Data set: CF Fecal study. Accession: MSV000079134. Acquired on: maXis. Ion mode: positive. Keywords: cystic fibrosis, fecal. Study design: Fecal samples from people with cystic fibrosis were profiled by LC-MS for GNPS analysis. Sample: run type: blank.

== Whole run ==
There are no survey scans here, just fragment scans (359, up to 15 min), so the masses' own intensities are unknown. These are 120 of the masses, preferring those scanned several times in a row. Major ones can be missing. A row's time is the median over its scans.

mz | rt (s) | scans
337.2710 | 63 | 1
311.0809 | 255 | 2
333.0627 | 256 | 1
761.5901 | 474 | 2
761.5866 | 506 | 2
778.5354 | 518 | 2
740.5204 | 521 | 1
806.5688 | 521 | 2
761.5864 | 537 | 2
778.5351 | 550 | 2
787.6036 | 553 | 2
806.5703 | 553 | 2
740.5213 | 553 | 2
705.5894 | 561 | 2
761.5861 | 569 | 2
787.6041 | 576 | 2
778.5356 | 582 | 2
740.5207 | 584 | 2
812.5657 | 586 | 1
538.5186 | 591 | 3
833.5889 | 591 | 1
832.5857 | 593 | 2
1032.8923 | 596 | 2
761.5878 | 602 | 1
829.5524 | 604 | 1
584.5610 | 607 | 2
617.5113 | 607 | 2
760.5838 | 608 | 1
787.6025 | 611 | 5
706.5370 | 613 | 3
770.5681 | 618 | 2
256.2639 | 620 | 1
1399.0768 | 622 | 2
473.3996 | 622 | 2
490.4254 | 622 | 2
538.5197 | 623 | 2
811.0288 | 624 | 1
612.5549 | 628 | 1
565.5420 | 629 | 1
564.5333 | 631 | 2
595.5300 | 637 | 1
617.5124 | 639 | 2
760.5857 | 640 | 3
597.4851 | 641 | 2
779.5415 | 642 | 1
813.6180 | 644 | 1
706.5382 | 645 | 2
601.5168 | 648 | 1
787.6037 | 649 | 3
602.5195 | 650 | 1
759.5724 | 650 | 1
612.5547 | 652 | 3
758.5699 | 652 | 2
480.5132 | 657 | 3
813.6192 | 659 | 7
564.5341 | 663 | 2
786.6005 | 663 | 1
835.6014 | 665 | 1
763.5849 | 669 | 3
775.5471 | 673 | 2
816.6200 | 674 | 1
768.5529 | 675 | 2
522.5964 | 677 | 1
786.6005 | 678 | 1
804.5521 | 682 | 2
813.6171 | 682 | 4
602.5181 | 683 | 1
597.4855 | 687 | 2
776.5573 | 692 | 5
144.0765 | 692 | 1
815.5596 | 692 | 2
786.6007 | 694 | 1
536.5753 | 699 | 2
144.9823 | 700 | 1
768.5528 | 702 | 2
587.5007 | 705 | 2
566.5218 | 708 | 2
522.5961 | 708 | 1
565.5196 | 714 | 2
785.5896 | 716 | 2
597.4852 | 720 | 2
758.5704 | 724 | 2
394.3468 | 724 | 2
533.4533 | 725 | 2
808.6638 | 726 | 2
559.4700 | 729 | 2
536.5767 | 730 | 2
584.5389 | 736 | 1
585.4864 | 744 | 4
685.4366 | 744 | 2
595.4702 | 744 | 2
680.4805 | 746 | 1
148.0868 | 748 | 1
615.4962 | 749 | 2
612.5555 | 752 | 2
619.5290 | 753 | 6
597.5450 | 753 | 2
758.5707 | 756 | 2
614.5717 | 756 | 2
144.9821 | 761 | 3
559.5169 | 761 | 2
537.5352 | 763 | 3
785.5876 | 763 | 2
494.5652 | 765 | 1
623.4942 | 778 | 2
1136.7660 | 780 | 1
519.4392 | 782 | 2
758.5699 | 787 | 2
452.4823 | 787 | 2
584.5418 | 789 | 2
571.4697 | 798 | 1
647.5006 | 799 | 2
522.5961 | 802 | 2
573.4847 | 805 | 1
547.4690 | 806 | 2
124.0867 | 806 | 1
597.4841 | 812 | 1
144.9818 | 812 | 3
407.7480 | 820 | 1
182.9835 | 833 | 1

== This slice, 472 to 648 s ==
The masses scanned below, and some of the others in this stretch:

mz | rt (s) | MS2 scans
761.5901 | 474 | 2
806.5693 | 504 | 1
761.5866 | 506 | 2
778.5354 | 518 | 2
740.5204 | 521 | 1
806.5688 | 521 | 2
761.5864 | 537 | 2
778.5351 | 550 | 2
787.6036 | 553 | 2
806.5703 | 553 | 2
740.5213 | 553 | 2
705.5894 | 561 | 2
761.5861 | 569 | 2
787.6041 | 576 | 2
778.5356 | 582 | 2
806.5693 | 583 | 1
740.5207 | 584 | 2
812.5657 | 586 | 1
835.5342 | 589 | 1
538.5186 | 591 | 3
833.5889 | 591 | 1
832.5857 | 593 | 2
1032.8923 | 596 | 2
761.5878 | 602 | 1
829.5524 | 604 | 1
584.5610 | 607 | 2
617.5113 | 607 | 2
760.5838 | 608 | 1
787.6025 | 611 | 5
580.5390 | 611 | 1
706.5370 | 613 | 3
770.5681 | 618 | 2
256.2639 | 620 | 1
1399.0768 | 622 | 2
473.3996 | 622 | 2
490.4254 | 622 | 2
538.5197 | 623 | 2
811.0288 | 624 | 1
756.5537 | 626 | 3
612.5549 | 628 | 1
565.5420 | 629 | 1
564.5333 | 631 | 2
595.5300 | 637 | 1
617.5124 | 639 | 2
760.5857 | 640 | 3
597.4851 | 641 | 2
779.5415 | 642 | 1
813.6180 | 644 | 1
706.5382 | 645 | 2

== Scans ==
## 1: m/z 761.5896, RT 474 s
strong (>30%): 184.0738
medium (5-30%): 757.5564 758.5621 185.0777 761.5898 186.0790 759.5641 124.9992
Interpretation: Probably PC 34:1, C42H82NO8P, as [M+H]+. The selected precursor is its M+1 isotope peak.

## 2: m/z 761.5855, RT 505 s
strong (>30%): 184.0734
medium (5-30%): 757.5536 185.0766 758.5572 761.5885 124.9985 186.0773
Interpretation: [M+H]+ of PC 34:1, C42H82NO8P. The selected precursor is its M+1 isotope peak.

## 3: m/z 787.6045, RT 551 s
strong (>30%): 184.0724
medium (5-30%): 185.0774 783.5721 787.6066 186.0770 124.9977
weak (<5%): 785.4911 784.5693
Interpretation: The ion is C44H85NO8P+. The selected precursor is its M+1 isotope peak.

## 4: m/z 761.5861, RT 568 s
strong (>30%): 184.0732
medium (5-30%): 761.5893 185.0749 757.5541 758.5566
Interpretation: Probably PC 34:1, C42H82NO8P, as [M+H]+. The selected precursor is its M+1 isotope peak.

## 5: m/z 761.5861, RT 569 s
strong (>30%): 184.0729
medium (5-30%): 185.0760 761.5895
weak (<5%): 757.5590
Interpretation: Probably PC 34:1, C42H82NO8P, as [M+H]+. The selected precursor is its M+1 isotope peak.

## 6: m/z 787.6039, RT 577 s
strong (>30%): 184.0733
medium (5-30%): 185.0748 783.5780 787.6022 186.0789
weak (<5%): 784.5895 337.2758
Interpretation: The ion is C44H85NO8P+. Likely class: Glycerophospholipids. The selected precursor is its M+1 isotope peak.

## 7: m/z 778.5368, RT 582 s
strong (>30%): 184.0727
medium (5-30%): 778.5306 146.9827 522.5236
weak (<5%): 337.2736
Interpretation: Ion C44H77NO8P+, likely [M+H]+ of C44H76NO8P; structure open. Likely class: Glycerophospholipids.
Peak formulas, by exact mass:
337.2736 = C21H37O3+
522.5236 = C34H68NO2+
778.5306 = C44H77NO8P+ (precursor)

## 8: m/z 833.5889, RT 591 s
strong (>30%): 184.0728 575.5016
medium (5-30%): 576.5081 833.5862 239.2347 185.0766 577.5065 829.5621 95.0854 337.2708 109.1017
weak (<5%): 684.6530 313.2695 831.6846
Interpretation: Probably PC 40:7, C48H82NO8P, as [M+H]+. The selected precursor is its M+1 isotope peak.

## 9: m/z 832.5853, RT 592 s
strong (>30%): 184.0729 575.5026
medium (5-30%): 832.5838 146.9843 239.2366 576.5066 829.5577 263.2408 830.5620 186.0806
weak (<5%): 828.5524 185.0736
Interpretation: Ion C48H83NO8P+, likely [M+H]+ of C48H82NO8P; structure open. Likely class: Glycerophospholipids.
Peak formulas, by exact mass:
146.9843 = C4H4O4P+
239.2366 = C16H31O+
575.5026 = C37H67O4+
832.5838 = C48H83NO8P+ (precursor)

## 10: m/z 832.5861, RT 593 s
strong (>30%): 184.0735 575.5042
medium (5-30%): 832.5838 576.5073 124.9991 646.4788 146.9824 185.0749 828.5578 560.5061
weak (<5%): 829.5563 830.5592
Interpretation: Ion C48H83NO8P+, likely [M+H]+ of C48H82NO8P; structure open. Likely class: Glycerophospholipids.
Peak formulas, by exact mass:
124.9991 = C2H6O4P+
560.5061 = C36H66NO3+
575.5042 = C37H67O4+
646.4788 = C35H69NO7P+
832.5838 = C48H83NO8P+ (precursor)

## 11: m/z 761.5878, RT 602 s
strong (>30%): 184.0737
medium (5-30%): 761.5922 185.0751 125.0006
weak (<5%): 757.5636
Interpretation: Probably PC 34:1, C42H82NO8P, as [M+H]+. The selected precursor is its M+1 isotope peak.

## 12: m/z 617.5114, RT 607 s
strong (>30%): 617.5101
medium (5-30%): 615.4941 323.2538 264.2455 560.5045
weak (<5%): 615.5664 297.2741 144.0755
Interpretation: Ion formula probably C37H70NaO5+. This scan alone may not settle the call.

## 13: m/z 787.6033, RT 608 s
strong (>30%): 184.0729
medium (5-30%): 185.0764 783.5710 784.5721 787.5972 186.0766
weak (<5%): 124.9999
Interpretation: The ion is C44H85NO8P+. The selected precursor is its M+1 isotope peak.

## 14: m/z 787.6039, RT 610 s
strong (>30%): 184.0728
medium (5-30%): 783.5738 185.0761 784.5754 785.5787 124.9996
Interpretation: The ion is C44H85NO8P+. Likely class: Glycerophospholipids. The selected precursor is its M+1 isotope peak.

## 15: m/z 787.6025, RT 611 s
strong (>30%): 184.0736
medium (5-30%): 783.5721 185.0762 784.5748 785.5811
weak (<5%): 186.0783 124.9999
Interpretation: The ion is C44H85NO8P+. Likely class: Glycerophospholipids. The selected precursor is its M+1 isotope peak.

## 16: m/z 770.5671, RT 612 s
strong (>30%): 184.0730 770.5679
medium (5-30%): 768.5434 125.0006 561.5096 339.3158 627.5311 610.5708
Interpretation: Ion formula probably C43H81NO8P+.
Peak formulas, by exact mass:
125.0006 = C2H6O4P+
627.5311 = C41H71O4+
770.5679 = C43H81NO8P+ (precursor)

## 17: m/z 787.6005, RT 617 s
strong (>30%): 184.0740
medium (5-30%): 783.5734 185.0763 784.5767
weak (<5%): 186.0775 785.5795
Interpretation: Ion formula probably C44H85NO8P+. The selected precursor is its M+1 isotope peak.

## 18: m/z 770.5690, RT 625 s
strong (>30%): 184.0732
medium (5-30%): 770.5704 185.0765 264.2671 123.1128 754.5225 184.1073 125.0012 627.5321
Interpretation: Ion formula probably C43H81NO8P+. Likely class: Glycerophospholipids.
Peak formulas, by exact mass:
264.2671 = C18H34N+
627.5321 = C41H71O4+
770.5704 = C43H81NO8P+ (precursor)

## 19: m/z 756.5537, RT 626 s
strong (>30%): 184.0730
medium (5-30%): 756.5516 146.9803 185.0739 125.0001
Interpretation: Ion C42H79NO8P+, likely [M+H]+ of C42H78NO8P; structure open. Likely class: Glycerophospholipids.
Peak formulas, by exact mass:
125.0001 = C2H6O4P+
756.5516 = C42H79NO8P+ (precursor)

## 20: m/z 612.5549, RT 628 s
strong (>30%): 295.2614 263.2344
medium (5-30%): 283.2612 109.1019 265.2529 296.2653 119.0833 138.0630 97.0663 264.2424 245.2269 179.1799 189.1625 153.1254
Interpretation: Ion C37H74NO5+, likely [M+NH4]+ of C37H70O5; structure open.
Peak formulas, by exact mass:
109.1019 = C8H13+
179.1799 = C13H23+
189.1625 = C14H21+
245.2269 = C18H29+
265.2529 = C18H33O+
283.2612 = C18H35O2+
295.2614 = C19H35O2+

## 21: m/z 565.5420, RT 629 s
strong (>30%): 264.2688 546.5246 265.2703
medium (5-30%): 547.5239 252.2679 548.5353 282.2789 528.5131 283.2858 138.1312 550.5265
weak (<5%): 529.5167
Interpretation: Probably Cer 36:2;O2, C36H69NO3, as [M+H]+. The selected precursor is its M+1 isotope peak.

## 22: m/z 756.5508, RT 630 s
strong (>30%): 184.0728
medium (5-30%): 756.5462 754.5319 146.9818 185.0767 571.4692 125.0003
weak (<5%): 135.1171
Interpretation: Ion C42H79NO8P+, likely [M+H]+ of C42H78NO8P; structure open. Likely class: Glycerophospholipids.
Peak formulas, by exact mass:
125.0003 = C2H6O4P+
135.1171 = C10H15+
571.4692 = C37H63O4+
756.5462 = C42H79NO8P+ (precursor)

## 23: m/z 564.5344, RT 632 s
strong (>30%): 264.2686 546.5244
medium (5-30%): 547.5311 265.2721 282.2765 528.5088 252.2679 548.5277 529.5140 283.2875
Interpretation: Level 3: Cer 18:1;O2/18:1 | C36H69NO3 | [M+H]+.
Peak formulas, by exact mass:
252.2679 = C17H34N+
264.2686 = C18H34N+
546.5244 = C36H68NO2+ (H2O lost)

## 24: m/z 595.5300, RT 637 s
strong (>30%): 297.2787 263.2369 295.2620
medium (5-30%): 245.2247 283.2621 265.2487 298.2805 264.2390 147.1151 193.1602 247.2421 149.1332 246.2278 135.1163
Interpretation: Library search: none. Formula candidates: C37H71O5+, score 0.72. The first would be C37H70O5 as [M+H]+. If C37H71O5+: assigned ions: 297.2787 C19H37O2+, 295.2620 C19H35O2+, 283.2621 C18H35O2+, 263.2369 C18H31O+, 247.2421 C18H31+, 245.2247 C18H29+, 149.1332 C11H17+, 135.1163 C10H15+.

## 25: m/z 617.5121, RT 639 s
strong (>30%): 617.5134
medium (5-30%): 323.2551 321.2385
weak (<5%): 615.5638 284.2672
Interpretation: Ion C37H70NaO5+, likely [M+Na]+ of C37H70O5; structure open. This scan alone may not settle the call.
Peak formulas, by exact mass:
321.2385 = C18H34NaO3+
323.2551 = C18H36NaO3+
617.5134 = C37H70NaO5+ (precursor)

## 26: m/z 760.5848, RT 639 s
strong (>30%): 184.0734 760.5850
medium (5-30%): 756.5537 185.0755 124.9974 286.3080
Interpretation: Ion C42H83NO8P+, likely [M+H]+ of C42H82NO8P; structure open. Likely class: Glycerophospholipids. This scan alone may not settle the call.

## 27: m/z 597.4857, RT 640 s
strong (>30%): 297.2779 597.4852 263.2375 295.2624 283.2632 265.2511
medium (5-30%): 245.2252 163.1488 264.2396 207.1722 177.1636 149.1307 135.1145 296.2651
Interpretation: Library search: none. No confident formula. By mass alone: 163.1488 C12H19+.

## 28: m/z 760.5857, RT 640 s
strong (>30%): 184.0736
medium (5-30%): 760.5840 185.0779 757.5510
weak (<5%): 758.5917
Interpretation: Lipid: PC 34:1 (C42H82NO8P, [M+H]+).

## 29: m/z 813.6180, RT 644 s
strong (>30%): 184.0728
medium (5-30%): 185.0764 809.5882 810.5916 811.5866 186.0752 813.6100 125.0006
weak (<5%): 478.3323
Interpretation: [M+H]+ of PC 38:3, C46H86NO8P. The selected precursor is its M+1 isotope peak.

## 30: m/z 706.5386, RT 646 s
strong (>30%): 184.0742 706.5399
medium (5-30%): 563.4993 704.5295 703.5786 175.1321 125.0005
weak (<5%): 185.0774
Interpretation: phosphatidylcholine; PC 30:0; C38H76NO8P; [M+H]+.
Peak formulas, by exact mass:
125.0005 = C2H6O4P+
175.1321 = C9H19O3+
563.4993 = C36H67O4+
706.5399 = C38H77NO8P+ (precursor)

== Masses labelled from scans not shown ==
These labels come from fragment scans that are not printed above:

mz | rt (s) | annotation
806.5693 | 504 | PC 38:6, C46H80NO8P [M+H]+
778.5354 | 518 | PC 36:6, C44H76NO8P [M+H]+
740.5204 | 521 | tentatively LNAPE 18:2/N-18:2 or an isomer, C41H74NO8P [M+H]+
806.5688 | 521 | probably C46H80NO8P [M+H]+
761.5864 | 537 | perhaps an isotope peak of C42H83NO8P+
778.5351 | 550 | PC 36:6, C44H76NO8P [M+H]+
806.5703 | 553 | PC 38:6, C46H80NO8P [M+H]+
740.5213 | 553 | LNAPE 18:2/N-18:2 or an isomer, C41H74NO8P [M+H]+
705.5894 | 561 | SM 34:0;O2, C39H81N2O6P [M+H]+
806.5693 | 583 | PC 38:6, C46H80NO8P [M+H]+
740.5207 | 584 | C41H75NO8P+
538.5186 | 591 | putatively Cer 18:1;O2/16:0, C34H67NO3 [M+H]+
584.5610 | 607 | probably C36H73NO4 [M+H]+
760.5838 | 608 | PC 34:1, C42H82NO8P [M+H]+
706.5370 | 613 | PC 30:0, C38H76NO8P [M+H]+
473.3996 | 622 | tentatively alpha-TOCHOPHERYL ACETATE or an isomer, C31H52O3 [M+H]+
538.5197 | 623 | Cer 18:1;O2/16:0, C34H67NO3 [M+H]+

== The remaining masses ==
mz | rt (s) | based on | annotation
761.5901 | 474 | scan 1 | perhaps an isotope peak of C42H83NO8P+
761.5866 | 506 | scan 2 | perhaps an isotope peak of C42H83NO8P+
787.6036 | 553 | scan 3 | perhaps an isotope peak of C44H85NO8P+
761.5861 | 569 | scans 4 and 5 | perhaps an isotope peak of C42H83NO8P+
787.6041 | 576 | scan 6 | perhaps an isotope peak of C44H85NO8P+
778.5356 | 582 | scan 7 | probably C44H76NO8P [M+H]+
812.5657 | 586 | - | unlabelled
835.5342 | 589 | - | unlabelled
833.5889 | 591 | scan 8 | perhaps an isotope peak of C48H83NO8P+
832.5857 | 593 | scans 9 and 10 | probably C48H82NO8P [M+H]+
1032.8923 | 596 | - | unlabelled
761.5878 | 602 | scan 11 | perhaps an isotope peak of C42H83NO8P+
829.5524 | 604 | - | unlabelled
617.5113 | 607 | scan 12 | tentatively C37H70NaO5+
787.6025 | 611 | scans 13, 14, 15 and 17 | perhaps an isotope peak of C44H85NO8P+
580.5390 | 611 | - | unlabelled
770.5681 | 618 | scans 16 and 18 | tentatively C43H81NO8P+
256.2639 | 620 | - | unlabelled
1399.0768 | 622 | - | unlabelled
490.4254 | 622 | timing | probably [M+NH4]+ of the molecule that gives 473.3996 (tentatively alpha-TOCHOPHERYL ACETATE or an isomer)
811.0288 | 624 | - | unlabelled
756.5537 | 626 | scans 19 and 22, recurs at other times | probably C42H78NO8P [M+H]+ (perhaps background, or a peak's tail)
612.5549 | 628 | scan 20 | probably C37H70O5 [M+NH4]+
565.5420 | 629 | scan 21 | perhaps an isotope peak of C36H70NO3+
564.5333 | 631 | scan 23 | Cer 18:1;O2/18:1, C36H69NO3 [M+H]+
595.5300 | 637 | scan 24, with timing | probably [M+H]+ of the molecule that gives 617.5124 (C37H70O5)
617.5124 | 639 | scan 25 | probably C37H70O5 [M+Na]+
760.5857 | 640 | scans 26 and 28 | PC 34:1, C42H82NO8P [M+H]+
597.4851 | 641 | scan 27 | unlabelled
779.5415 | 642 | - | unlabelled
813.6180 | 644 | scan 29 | perhaps an isotope peak of C46H87NO8P+
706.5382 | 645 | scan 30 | PC 30:0, C38H76NO8P [M+H]+

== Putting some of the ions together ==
- At 622 s, 2 masses probably come from one molecule, tentatively alpha-TOCHOPHERYL ACETATE or an isomer (C31H52O3): 473.3996 [M+H]+ and 490.4254 [M+NH4]+.
- At 639 s, 2 masses probably come from one molecule, C37H70O5: 617.5124 [M+Na]+ and 595.5300 [M+H]+.